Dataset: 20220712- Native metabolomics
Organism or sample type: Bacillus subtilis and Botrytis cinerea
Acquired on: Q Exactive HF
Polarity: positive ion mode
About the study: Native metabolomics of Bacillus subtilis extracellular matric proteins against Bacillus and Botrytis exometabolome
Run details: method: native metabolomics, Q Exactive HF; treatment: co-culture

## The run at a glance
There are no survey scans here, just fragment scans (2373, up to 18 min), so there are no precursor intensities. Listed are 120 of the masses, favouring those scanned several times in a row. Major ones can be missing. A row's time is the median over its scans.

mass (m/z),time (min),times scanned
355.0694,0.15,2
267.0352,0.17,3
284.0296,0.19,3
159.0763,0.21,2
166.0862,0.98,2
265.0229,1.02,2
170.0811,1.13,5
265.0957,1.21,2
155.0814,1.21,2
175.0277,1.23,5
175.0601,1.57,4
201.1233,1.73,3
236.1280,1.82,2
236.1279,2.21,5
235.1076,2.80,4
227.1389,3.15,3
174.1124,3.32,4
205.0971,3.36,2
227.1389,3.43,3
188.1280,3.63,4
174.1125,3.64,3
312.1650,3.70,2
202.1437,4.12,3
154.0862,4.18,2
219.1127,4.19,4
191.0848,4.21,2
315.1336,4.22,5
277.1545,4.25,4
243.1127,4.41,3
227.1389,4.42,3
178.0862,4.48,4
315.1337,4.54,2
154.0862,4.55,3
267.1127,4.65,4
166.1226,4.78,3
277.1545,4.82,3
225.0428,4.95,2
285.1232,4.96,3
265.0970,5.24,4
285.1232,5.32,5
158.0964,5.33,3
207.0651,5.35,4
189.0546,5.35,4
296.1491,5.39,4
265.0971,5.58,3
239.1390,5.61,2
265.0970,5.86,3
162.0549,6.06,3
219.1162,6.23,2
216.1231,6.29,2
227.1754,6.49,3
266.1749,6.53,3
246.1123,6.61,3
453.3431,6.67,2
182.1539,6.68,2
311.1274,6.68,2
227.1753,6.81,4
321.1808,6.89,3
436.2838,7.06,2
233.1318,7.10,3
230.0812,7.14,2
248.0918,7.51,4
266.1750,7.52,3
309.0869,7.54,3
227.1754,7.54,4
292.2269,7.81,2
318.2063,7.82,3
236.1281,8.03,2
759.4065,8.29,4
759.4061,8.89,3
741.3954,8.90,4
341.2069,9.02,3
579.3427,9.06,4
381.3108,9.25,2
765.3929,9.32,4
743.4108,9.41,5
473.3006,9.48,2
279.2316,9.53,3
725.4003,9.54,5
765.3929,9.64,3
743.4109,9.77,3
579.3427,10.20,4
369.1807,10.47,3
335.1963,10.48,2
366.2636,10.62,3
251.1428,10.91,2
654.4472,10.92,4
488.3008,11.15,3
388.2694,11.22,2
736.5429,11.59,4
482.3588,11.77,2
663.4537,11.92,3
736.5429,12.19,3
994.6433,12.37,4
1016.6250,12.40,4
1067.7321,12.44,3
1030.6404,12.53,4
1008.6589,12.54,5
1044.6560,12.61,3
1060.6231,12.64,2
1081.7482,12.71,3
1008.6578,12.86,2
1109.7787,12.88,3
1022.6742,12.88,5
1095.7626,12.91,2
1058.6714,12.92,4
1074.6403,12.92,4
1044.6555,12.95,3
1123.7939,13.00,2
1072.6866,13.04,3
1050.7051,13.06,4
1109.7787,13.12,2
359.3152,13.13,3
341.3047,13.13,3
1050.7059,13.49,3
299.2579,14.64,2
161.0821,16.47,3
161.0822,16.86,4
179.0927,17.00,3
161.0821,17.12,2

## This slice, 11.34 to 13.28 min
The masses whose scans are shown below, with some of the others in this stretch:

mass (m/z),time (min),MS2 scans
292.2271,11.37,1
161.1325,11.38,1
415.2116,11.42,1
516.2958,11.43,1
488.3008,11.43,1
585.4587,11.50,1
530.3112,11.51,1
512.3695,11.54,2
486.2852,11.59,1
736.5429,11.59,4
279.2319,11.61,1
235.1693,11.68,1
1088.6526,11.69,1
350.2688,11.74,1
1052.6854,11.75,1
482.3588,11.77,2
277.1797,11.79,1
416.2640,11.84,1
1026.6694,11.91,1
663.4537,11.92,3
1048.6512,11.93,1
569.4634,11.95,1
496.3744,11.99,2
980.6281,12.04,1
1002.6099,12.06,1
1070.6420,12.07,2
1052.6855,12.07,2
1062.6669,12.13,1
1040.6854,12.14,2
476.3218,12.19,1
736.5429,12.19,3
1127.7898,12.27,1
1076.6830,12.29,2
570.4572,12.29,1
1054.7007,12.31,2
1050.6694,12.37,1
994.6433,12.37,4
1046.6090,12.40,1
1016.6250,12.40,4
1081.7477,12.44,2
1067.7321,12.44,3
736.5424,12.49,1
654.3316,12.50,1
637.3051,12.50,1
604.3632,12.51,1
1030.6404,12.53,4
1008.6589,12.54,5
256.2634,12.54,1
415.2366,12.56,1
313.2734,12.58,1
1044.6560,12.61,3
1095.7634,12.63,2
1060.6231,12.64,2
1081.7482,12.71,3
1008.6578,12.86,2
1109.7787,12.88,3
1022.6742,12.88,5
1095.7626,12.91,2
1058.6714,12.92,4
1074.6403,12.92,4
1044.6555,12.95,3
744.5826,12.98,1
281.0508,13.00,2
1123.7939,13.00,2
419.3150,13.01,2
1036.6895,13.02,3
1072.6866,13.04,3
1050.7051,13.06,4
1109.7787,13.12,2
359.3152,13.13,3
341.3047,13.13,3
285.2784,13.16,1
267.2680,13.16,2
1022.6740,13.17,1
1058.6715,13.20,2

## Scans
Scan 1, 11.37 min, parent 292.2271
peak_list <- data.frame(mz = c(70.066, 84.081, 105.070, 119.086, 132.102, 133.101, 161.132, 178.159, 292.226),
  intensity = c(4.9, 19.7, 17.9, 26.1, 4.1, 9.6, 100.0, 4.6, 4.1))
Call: Composition C18H30NO2+; not identified further. Confidence 0.99.
Annotated peaks: 292.226 precursor | 178.159 C12H20N+ (C6H10O2 lost) | 161.132 C12H17+ (C6H13NO2 lost) | 133.101 C10H13+ (C8H17NO2 lost) | 132.102 C6H14NO2+ (C12H16 lost) | 119.086 C9H11+ (C9H19NO2 lost) | 105.070 C8H9+ (C10H21NO2 lost) | 84.081 C5H10N+ | 70.066 C4H8N+

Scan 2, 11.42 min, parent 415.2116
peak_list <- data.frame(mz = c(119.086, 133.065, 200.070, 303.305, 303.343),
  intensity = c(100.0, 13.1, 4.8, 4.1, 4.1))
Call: Ion formula probably C24H31O6+. Confidence 0.88.
Annotated peaks: 133.065 C9H9O+ | 119.086 C9H11+

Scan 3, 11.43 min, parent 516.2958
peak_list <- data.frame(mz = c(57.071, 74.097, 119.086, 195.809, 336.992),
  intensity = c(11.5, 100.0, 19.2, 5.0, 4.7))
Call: Candidate ion formulas, none certain: C29H42NO7+ 0.50. Under C29H42NO7+: assigned ions: 119.086 C9H11+, 74.097 C4H12N+, 57.071 C4H9+.

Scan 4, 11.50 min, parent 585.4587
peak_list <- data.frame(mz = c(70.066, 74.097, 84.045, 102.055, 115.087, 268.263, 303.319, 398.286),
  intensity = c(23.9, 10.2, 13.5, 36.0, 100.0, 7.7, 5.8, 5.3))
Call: Small ions: 115.087 C5H11N2O+, 102.055 C4H8NO2+, 84.045 C4H6NO+, 74.097 C4H12N+, 70.066 C4H8N+. Candidate ion formulas, none certain: C31H61N4O6+ 0.30.

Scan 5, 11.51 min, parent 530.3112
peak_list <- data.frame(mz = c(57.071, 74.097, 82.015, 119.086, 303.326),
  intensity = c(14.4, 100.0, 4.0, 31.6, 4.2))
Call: Small ions: 119.086 C9H11+, 74.097 C4H12N+. Candidate ion formulas, none certain: C30H44NO7+ 0.27.

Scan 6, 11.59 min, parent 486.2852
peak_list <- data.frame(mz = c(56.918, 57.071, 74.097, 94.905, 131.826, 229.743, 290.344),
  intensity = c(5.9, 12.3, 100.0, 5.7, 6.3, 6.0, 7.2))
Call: Ion formula probably C28H40NO6+. Confidence 0.51.
Annotated peaks: 74.097 C4H12N+ | 57.071 C4H9+

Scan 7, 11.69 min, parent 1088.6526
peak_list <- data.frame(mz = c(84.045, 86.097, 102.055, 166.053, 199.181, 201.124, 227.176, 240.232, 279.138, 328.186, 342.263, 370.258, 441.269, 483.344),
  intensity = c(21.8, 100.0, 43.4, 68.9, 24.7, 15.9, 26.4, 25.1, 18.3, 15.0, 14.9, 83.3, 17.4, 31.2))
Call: Small ions: 102.055 C4H8NO2+, 86.097 C5H12N+, 84.045 C4H6NO+.

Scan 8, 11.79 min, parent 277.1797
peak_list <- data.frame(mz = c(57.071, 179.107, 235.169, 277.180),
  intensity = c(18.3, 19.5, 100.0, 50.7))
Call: Tentatively (2,6-ditert-butyl-4-formylphenyl) acetate, CC(=O)Oc1c(C(C)(C)C)cc(C=O)cc1C(C)(C)C or a related isomer (C17H24O3, [M+H]+). Confidence 0.51.
Chance of each structure for C17H24O3 [M+H]+: 38% (2,6-ditert-butyl-4-formylphenyl) acetate, CC(=O)Oc1c(C(C)(C)C)cc(C=O)cc1C(C)(C)C | 5% (2,4-ditert-butyl-6-formylphenyl) acetate, CC(=O)Oc1c(C=O)cc(C(C)(C)C)cc1C(C)(C)C | 3% (3,6-ditert-butyl-2-formylphenyl) acetate, CC(=O)Oc1c(C(C)(C)C)ccc(C(C)(C)C)c1C=O | 3% CC(=O)OC=C1C=C(C(C)(C)C)C(=O)C(C(C)(C)C)=C1 | 51% other
Annotated peaks: 277.180 precursor | 235.169 C15H23O2+ (C2H2O lost) | 179.107 C11H15O2+ (C6H10O lost) | 57.071 C4H9+

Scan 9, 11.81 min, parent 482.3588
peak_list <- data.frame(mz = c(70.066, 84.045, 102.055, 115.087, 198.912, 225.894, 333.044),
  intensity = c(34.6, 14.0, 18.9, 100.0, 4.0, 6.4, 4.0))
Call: Likely formula C26H47N3O5 ([M+H]+, ion C26H48N3O5+). Confidence 0.78.
Chance of each structure for C26H47N3O5 [M+H]+: 13% CCCCCCCCCCCCCCCC(=O)NC(CCC(=O)O)C(=O)NC1CCCNC1=O (in silico) | 87% other
Annotated peaks: 115.087 C5H11N2O+ | 102.055 C4H8NO2+ | 84.045 C4H6NO+ | 70.066 C4H8N+

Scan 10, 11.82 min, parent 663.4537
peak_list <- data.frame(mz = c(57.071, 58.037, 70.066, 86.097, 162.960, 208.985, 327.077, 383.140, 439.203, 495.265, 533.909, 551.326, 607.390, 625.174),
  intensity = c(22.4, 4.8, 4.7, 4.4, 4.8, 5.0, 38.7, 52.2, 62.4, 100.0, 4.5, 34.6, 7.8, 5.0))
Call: Composition C42H64O4P+; not identified further.

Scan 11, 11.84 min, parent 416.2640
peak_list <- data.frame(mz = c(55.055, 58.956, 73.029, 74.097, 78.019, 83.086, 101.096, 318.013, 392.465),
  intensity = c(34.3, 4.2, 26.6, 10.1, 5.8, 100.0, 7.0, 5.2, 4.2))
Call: Likely formula C21H34O7 ([M+NH4]+, ion C21H38NO7+). Confidence 0.78.
Annotated peaks: 101.096 C6H13O+ | 83.086 C6H11+ | 73.029 C3H5O2+ | 55.055 C4H7+

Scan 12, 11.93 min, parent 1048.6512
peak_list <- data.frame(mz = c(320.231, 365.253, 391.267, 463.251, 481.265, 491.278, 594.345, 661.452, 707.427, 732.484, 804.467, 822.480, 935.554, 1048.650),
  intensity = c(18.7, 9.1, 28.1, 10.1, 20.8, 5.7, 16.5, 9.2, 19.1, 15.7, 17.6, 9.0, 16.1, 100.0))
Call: Tentatively CC(C)CCCCCCCC(O)CC(=O)NC(CCC(=O)O)C(=O)NC(CC(C)C)C(=O)NC(CC(C)C)C(=O)NC(C(=O)NC(CC(=O)O)C(=O)NC(CC(C)C)C(=O)NC(CC(C)C)C(=O)O)C(C)C or a related isomer (C51H91N7O14, [M+Na]+). Confidence 0.54.
Annotated peaks: 1048.650 precursor | 822.480 C34H69N7NaO14+ | 707.427 C39H60N2NaO8+ | 391.267 C16H35N6O5+

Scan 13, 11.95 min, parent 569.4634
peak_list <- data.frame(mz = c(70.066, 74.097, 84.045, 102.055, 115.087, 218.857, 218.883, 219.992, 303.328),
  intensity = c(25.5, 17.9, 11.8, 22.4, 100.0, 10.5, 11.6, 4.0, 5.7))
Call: Small ions: 115.087 C5H11N2O+, 102.055 C4H8NO2+, 84.045 C4H6NO+, 74.097 C4H12N+.

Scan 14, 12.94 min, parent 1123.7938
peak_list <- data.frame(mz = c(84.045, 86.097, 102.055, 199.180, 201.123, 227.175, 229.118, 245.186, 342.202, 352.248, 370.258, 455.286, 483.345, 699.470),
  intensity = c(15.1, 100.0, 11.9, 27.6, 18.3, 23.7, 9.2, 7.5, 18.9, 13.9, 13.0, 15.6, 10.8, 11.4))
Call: Likely formula C58H103N7O13 ([M+NH4]+, ion C58H107N8O13+). Confidence 0.74.
Annotated peaks: 352.248 C18H32N4O3+• | 342.202 C16H28N3O5+ | 245.186 C12H25N2O3+ | 229.118 C10H17N2O4+ | 201.123 C9H17N2O3+ | 199.180 C11H23N2O+ | 102.055 C4H8NO2+ | 86.097 C5H12N+ | 84.045 C4H6NO+

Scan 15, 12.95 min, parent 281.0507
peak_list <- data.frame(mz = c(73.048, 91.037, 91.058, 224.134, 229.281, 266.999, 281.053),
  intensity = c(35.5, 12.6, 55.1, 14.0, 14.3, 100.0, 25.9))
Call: Likely siloxane background ion. Confidence 0.95.

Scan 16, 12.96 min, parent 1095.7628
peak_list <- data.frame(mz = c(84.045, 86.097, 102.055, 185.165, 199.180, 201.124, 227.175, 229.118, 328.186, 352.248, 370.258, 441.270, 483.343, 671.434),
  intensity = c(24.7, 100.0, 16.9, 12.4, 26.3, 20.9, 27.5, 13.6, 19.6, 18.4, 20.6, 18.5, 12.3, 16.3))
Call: Ion formula probably C56H103N8O13+. Confidence 0.53.
Annotated peaks: 441.270 C20H41O10+ | 352.248 C20H34NO4+ | 328.186 C13H24N6O4+• | 229.118 C10H17N2O4+ | 227.175 C12H23N2O2+ | 201.124 C9H17N2O3+ | 199.180 C11H23N2O+ | 185.165 C10H21N2O+ | 102.055 C4H8NO2+ | 86.097 C5H12N+ | 84.045 C4H6NO+

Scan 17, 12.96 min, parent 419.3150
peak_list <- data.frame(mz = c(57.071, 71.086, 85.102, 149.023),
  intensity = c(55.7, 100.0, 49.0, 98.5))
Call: Small ions: 149.023 C8H5O3+, 85.102 C6H13+, 71.086 C5H11+.

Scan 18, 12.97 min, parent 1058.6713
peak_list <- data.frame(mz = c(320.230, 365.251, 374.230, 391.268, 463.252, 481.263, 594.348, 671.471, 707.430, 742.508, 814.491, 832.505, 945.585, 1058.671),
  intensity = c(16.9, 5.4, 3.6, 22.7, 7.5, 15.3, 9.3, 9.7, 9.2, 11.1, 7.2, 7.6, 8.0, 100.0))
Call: Likely formula C53H93N7O13 ([M+Na]+, ion C53H93N7NaO13+). Confidence 0.99.
Annotated peaks: 1058.671 precursor | 707.430 C32H64N2NaO13+ | 365.251 C14H33N6O5+ | 320.230 C13H30N5O4+

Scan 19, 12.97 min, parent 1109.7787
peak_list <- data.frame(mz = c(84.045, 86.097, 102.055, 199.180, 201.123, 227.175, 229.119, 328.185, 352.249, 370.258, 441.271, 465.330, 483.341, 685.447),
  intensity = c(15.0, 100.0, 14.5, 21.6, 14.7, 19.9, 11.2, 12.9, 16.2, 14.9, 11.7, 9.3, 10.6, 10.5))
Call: Likely formula C57H101N7O13 ([M+NH4]+, ion C57H105N8O13+). Confidence 0.88.
Annotated peaks: 685.447 C28H61N8O11+ | 370.258 C18H34N4O4+• | 352.249 C20H34NO4+ | 229.119 C10H17N2O4+ | 227.175 C12H23N2O2+ | 201.123 C9H17N2O3+ | 199.180 C11H23N2O+ | 102.055 C4H8NO2+ | 86.097 C5H12N+ | 84.045 C4H6NO+

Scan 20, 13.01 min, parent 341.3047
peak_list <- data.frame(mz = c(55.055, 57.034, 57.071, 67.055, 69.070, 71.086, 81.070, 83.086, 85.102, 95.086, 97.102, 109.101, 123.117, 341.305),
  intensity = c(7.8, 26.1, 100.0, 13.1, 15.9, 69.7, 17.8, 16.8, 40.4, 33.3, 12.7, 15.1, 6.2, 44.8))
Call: Probably MG 18:0, C21H42O4, as [M+H-H2O]+. Confidence 0.81.
Annotated peaks: 341.305 precursor | 123.117 C9H15+ | 109.101 C8H13+ | 97.102 C7H13+ | 95.086 C7H11+ | 85.102 C6H13+ | 83.086 C6H11+ | 81.070 C6H9+ | 71.086 C5H11+ | 69.070 C5H9+ | 67.055 C5H7+ | 57.071 C4H9+ | 57.034 C3H5O+ | 55.055 C4H7+

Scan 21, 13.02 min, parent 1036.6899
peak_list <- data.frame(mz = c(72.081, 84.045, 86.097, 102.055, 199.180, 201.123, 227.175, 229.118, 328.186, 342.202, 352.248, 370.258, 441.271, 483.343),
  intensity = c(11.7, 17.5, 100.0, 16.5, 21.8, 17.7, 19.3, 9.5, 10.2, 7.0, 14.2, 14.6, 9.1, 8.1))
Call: Likely formula C53H93N7O13 ([M+H]+, ion C53H94N7O13+). Confidence 1.00.
Annotated peaks: 483.343 C26H47N2O6+ | 352.248 C18H32N4O3+• | 342.202 C16H28N3O5+ | 328.186 C13H24N6O4+• | 229.118 C10H17N2O4+ | 227.175 C12H23N2O2+ | 201.123 C9H17N2O3+ | 199.180 C11H23N2O+ | 102.055 C4H8NO2+ | 86.097 C5H12N+ | 84.045 C4H6NO+ | 72.081 C4H10N+

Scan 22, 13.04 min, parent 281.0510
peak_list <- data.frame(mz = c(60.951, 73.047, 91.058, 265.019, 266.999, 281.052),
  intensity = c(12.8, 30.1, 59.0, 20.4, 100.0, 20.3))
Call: Likely siloxane background ion. Confidence 0.95.

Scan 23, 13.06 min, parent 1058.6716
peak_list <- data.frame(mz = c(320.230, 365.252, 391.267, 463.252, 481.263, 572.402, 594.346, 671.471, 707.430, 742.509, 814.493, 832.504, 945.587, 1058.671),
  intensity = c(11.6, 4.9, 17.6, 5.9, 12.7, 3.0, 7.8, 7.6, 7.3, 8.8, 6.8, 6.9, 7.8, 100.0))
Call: Likely formula C53H93N7O13 ([M+Na]+, ion C53H93N7NaO13+). Confidence 0.99.
Annotated peaks: 1058.671 precursor | 707.430 C32H64N2NaO13+ | 391.267 C16H35N6O5+ | 320.230 C13H30N5O4+

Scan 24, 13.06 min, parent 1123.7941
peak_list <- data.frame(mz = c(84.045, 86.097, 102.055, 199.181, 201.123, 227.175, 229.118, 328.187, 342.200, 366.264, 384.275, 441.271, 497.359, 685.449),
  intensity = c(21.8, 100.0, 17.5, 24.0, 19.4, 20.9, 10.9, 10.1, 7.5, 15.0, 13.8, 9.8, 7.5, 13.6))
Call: Likely formula C58H103N7O13 ([M+NH4]+, ion C58H107N8O13+). Confidence 0.79.
Annotated peaks: 497.359 C27H49N2O6+ | 384.275 C21H38NO5+ | 366.264 C21H36NO4+ | 342.200 C11H28N5O7+ | 328.187 C15H26N3O5+ | 229.118 C8H15N5O3+• | 227.175 C12H23N2O2+ | 201.123 C9H17N2O3+ | 199.181 C11H23N2O+ | 102.055 C4H8NO2+ | 86.097 C5H12N+ | 84.045 C4H6NO+

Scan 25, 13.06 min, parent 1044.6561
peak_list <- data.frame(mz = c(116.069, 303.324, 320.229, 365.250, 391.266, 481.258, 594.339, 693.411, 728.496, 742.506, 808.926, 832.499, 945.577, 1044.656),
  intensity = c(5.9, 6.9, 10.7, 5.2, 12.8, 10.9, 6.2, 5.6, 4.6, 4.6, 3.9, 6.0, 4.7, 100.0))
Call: Likely formula C52H91N7O13 ([M+Na]+, ion C52H91N7NaO13+). Confidence 0.91.
Annotated peaks: 1044.656 precursor | 945.577 C48H82N4NaO13+ (C4H9N3 lost) | 693.411 C38H58N2NaO8+ | 391.266 C14H36N6NaO5+ | 320.229 C13H30N5O4+ | 303.324 C15H39N6+

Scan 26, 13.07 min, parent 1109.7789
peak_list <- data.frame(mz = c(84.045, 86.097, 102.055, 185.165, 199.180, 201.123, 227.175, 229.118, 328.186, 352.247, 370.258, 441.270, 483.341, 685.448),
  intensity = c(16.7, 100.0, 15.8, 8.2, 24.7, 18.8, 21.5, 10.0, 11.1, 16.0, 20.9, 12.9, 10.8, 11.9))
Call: Likely formula C57H101N7O13 ([M+NH4]+, ion C57H105N8O13+). Confidence 0.89.
Annotated peaks: 441.270 C20H41O10+ | 370.258 C18H34N4O4+• | 328.186 C13H24N6O4+• | 229.118 C10H17N2O4+ | 227.175 C12H23N2O2+ | 201.123 C9H17N2O3+ | 199.180 C11H23N2O+ | 185.165 C10H21N2O+ | 102.055 C4H8NO2+ | 86.097 C5H12N+ | 84.045 C4H6NO+

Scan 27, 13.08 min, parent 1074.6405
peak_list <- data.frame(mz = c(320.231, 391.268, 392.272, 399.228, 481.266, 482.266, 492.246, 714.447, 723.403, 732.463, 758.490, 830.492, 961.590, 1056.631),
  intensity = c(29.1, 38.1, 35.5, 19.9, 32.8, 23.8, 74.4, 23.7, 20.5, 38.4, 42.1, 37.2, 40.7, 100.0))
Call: Mass differences fit H2O to 1056.631.

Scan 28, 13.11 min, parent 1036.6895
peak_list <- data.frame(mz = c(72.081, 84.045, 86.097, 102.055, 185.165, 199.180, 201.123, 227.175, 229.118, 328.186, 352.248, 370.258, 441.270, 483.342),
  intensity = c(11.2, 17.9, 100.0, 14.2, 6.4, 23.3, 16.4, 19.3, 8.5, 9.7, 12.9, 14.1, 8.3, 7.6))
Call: Likely formula C53H93N7O13 ([M+H]+, ion C53H94N7O13+). Confidence 1.00. Likely class: Peptidomimetics.
Annotated peaks: 441.270 C20H41O10+ | 370.258 C18H34N4O4+• | 229.118 C10H17N2O4+ | 227.175 C12H23N2O2+ | 201.123 C9H17N2O3+ | 199.180 C11H23N2O+ | 185.165 C10H21N2O+ | 102.055 C4H8NO2+ | 86.097 C5H12N+ | 84.045 C4H6NO+ | 72.081 C4H10N+

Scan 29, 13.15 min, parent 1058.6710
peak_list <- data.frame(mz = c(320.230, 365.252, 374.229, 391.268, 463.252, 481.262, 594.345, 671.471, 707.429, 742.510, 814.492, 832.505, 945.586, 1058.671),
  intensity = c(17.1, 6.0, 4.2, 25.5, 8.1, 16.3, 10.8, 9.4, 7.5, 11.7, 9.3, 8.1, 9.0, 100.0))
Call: Likely formula C53H93N7O13 ([M+Na]+, ion C53H93N7NaO13+). Confidence 0.99.
Annotated peaks: 1058.671 precursor | 365.252 C14H33N6O5+ | 320.230 C13H30N5O4+

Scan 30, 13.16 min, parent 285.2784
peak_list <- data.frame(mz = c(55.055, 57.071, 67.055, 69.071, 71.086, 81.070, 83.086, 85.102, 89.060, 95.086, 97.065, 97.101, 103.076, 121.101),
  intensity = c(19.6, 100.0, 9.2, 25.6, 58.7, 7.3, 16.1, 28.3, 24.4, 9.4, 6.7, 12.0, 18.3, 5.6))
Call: Tentatively stearic acid, CCCCCCCCCCCCCCCCCC(=O)O or a related isomer (C18H36O2, [M+H]+). Confidence 0.52. Likely class: Fatty Acyls.
Annotated peaks: 121.101 C9H13+ | 103.076 C5H11O2+ (C13H26 lost) | 97.101 C7H13+ (C11H24O2 lost) | 97.065 C6H9O+ | 95.086 C7H11+ | 85.102 C6H13+ | 83.086 C6H11+ | 81.070 C6H9+ | 71.086 C5H11+ | 69.071 C5H9+ | 67.055 C5H7+ | 57.071 C4H9+ | 55.055 C4H7+

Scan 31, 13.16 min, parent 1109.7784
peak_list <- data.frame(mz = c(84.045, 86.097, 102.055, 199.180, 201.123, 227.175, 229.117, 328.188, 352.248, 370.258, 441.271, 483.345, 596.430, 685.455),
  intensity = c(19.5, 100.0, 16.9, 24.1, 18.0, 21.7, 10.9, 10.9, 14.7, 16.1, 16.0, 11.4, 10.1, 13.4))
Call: Likely formula C57H101N7O13 ([M+NH4]+, ion C57H105N8O13+). Confidence 0.88.
Annotated peaks: 352.248 C20H34NO4+ | 227.175 C12H23N2O2+ | 201.123 C9H17N2O3+ | 199.180 C11H23N2O+ | 102.055 C4H8NO2+ | 86.097 C5H12N+ | 84.045 C4H6NO+

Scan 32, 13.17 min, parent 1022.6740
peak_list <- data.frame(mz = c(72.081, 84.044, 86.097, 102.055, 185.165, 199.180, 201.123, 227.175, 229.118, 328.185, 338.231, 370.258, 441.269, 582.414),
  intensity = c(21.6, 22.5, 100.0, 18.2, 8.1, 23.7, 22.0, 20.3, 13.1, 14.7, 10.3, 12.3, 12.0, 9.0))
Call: Likely formula C52H91N7O13 ([M+H]+, ion C52H92N7O13+). Confidence 0.97.
Annotated peaks: 441.269 C20H41O10+ | 370.258 C18H34N4O4+• | 338.231 C15H28N7O2+ | 229.118 C8H15N5O3+• | 201.123 C9H17N2O3+ | 199.180 C11H23N2O+ | 185.165 C10H21N2O+ | 102.055 C4H8NO2+ | 86.097 C5H12N+ | 84.044 C4H6NO+ | 72.081 C4H10N+

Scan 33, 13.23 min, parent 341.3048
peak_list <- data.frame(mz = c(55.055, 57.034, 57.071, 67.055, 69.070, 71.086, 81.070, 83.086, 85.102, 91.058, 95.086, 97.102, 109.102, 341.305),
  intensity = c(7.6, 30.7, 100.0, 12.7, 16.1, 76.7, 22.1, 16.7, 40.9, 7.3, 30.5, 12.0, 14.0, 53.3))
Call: Probably MG 18:0, C21H42O4, as [M+H-H2O]+. Confidence 0.81.
Annotated peaks: 341.305 precursor | 109.102 C8H13+ | 97.102 C7H13+ | 95.086 C7H11+ | 85.102 C6H13+ | 83.086 C6H11+ | 81.070 C6H9+ | 71.086 C5H11+ | 69.070 C5H9+ | 67.055 C5H7+ | 57.071 C4H9+ | 57.034 C3H5O+ | 55.055 C4H7+

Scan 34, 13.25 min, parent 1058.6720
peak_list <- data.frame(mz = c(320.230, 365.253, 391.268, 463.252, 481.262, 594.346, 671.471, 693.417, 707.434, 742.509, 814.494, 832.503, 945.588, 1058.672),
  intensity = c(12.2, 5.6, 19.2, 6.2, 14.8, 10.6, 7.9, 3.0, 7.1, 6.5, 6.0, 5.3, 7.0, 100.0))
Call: Likely formula C53H93N7O13 ([M+Na]+, ion C53H93N7NaO13+). Confidence 0.96.
Annotated peaks: 1058.672 precursor | 945.588 C47H82N6NaO12+ (C6H11NO lost) | 320.230 C13H30N5O4+

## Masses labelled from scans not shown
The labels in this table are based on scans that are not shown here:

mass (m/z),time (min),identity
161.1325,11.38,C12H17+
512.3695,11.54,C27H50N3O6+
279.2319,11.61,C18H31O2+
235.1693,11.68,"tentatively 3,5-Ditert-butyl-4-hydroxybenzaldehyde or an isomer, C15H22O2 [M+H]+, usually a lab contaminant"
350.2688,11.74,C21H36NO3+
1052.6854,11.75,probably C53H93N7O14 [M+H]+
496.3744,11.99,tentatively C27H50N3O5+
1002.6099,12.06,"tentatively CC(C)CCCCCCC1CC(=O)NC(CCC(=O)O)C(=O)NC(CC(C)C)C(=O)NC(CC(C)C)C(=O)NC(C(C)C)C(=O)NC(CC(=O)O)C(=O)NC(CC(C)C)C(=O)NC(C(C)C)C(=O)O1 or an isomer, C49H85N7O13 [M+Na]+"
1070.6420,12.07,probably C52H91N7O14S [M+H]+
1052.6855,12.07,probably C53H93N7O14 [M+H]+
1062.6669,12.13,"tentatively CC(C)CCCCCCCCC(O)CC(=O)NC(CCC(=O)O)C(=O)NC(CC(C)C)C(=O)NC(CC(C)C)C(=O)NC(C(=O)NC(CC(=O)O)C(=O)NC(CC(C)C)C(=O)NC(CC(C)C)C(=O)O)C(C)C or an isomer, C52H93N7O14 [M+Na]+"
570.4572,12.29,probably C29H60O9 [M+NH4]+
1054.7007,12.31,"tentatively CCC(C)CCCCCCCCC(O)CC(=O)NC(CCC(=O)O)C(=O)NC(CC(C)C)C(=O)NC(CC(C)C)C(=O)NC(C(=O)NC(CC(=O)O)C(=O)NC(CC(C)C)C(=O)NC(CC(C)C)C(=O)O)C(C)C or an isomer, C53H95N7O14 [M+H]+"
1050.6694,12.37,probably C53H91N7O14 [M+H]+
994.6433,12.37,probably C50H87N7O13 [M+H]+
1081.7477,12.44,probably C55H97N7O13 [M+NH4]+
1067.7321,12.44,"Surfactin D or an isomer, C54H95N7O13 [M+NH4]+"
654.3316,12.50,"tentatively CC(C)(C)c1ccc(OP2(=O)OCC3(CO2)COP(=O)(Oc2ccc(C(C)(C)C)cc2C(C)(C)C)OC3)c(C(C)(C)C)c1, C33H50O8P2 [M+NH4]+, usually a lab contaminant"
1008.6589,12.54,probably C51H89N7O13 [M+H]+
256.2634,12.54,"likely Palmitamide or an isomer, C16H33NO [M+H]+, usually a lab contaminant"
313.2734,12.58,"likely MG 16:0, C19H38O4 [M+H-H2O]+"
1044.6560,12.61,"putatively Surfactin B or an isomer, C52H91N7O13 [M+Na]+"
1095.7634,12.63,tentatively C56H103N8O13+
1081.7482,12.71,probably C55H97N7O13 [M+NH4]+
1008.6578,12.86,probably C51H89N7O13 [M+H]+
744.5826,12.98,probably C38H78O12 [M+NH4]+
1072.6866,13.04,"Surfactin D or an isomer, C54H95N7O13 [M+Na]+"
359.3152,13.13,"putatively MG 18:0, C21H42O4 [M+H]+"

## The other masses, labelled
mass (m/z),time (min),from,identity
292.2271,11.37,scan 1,C18H30NO2+
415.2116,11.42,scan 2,tentatively C24H31O6+
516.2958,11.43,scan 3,not assigned
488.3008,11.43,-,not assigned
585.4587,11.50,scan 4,not assigned
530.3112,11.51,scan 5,not assigned
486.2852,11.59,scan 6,tentatively C28H40NO6+
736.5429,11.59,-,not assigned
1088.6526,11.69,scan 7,not assigned
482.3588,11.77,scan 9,probably C26H47N3O5 [M+H]+
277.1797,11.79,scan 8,"tentatively (2,6-ditert-butyl-4-formylphenyl) acetate or an isomer, C17H24O3 [M+H]+, usually a lab contaminant"
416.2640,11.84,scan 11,probably C21H34O7 [M+NH4]+
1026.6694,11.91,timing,probably [M+H]+ of the molecule that gives 1048.6512 (C51H91N7O14)
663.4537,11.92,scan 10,probably C42H64O4P+
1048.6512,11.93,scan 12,"tentatively CC(C)CCCCCCCC(O)CC(=O)NC(CCC(=O)O)C(=O)NC(CC(C)C)C(=O)NC(CC(C)C)C(=O)NC(C(=O)NC(CC(=O)O)C(=O)NC(CC(C)C)C(=O)NC(CC(C)C)C(=O)O)C(C)C or an isomer, C51H91N7O14 [M+Na]+"
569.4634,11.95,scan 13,not assigned
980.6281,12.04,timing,probably [M+H]+ of the molecule that gives 1002.6099 (C49H85N7O13)
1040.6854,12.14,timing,probably [M+H]+ of the molecule that gives 1062.6669 (C52H93N7O14)
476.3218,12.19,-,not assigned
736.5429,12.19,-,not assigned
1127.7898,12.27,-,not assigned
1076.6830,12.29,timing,probably [M+Na]+ of the molecule that gives 1054.7007 (C53H95N7O14)
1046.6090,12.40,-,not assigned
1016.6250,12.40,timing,probably [M+Na]+ of the molecule that gives 994.6433 (C50H87N7O13)
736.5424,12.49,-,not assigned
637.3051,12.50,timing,"probably [M+H]+ of the molecule that gives 654.3316 (C33H50O8P2), usually a lab contaminant"
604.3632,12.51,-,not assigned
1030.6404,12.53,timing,probably [M+Na]+ of the molecule that gives 1008.6589 (C51H89N7O13)
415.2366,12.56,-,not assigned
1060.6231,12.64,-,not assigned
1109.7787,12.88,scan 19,probably C57H101N7O13 [M+NH4]+
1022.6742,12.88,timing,probably [M+H]+ of the molecule that gives 1044.6555 (C52H91N7O13)
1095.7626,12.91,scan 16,tentatively C56H103N8O13+
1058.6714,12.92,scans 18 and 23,probably C53H93N7O13 [M+Na]+
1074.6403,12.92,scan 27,not assigned
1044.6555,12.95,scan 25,probably C52H91N7O13 [M+Na]+
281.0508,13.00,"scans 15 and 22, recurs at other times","probably a siloxane background ion (perhaps background, or a peak's tail)"
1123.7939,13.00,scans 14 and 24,probably C58H103N7O13 [M+NH4]+
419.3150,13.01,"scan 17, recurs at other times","not assigned (perhaps background, or a peak's tail)"
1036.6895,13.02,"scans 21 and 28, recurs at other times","probably C53H93N7O13 [M+H]+ (perhaps background, or a peak's tail)"
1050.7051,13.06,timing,probably [M+H]+ of the molecule that gives 1072.6866 (Surfactin D or an isomer)
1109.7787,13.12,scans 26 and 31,probably C57H101N7O13 [M+NH4]+
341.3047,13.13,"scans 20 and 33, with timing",probably [M+H-H2O]+ of the molecule that gives 359.3152 (putatively MG 18:0)
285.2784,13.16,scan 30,"tentatively stearic acid or an isomer, C18H36O2 [M+H]+"
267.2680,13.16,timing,probably [M+H-H2O]+ of the molecule that gives 285.2784 (tentatively stearic acid or an isomer)
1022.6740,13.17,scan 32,probably C52H91N7O13 [M+H]+
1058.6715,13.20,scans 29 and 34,probably C53H93N7O13 [M+Na]+

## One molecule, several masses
- At 11.93 min, 2 masses probably come from one molecule, tentatively CC(C)CCCCCCCC(O)CC(=O)NC(CCC(=O)O)C(=O)NC(CC(C)C)C(=O)NC(CC(C)C)C(=O)NC(C(=O)NC(CC(=O)O)C(=O)NC(CC(C)C)C(=O)NC(CC(C)C)C(=O)O)C(C)C or an isomer (C51H91N7O14): 1048.6512 [M+Na]+ and 1026.6694 [M+H]+.
- At 12.06 min, 2 masses probably come from one molecule, tentatively CC(C)CCCCCCC1CC(=O)NC(CCC(=O)O)C(=O)NC(CC(C)C)C(=O)NC(CC(C)C)C(=O)NC(C(C)C)C(=O)NC(CC(=O)O)C(=O)NC(CC(C)C)C(=O)NC(C(C)C)C(=O)O1 or an isomer (C49H85N7O13): 1002.6099 [M+Na]+ and 980.6281 [M+H]+.
- At 12.13 min, 2 masses probably come from one molecule, tentatively CC(C)CCCCCCCCC(O)CC(=O)NC(CCC(=O)O)C(=O)NC(CC(C)C)C(=O)NC(CC(C)C)C(=O)NC(C(=O)NC(CC(=O)O)C(=O)NC(CC(C)C)C(=O)NC(CC(C)C)C(=O)O)C(C)C or an isomer (C52H93N7O14): 1062.6669 [M+Na]+ and 1040.6854 [M+H]+.
- At 12.31 min, 2 masses probably come from one molecule, tentatively CCC(C)CCCCCCCCC(O)CC(=O)NC(CCC(=O)O)C(=O)NC(CC(C)C)C(=O)NC(CC(C)C)C(=O)NC(C(=O)NC(CC(=O)O)C(=O)NC(CC(C)C)C(=O)NC(CC(C)C)C(=O)O)C(C)C or an isomer (C53H95N7O14): 1054.7007 [M+H]+ and 1076.6830 [M+Na]+.
- At 12.37 min, 2 masses probably come from one molecule, C50H87N7O13: 994.6433 [M+H]+ and 1016.6250 [M+Na]+.
- At 12.50 min, 2 masses probably come from one molecule, tentatively CC(C)(C)c1ccc(OP2(=O)OCC3(CO2)COP(=O)(Oc2ccc(C(C)(C)C)cc2C(C)(C)C)OC3)c(C(C)(C)C)c1 (C33H50O8P2), usually a lab contaminant: 654.3316 [M+NH4]+ and 637.3051 [M+H]+.
- At 12.54 min, 2 masses probably come from one molecule, C51H89N7O13: 1008.6589 [M+H]+ and 1030.6404 [M+Na]+.
- At 12.95 min, 2 masses probably come from one molecule, C52H91N7O13: 1044.6555 [M+Na]+ and 1022.6742 [M+H]+.
- At 13.04 min, 2 masses probably come from one molecule, Surfactin D or an isomer (C54H95N7O13): 1072.6866 [M+Na]+ and 1050.7051 [M+H]+.
- At 13.13 min, 2 masses probably come from one molecule, putatively MG 18:0 (C21H42O4): 359.3152 [M+H]+ and 341.3047 [M+H-H2O]+.
- At 13.16 min, 2 masses probably come from one molecule, tentatively stearic acid or an isomer (C18H36O2): 285.2784 [M+H]+ and 267.2680 [M+H-H2O]+.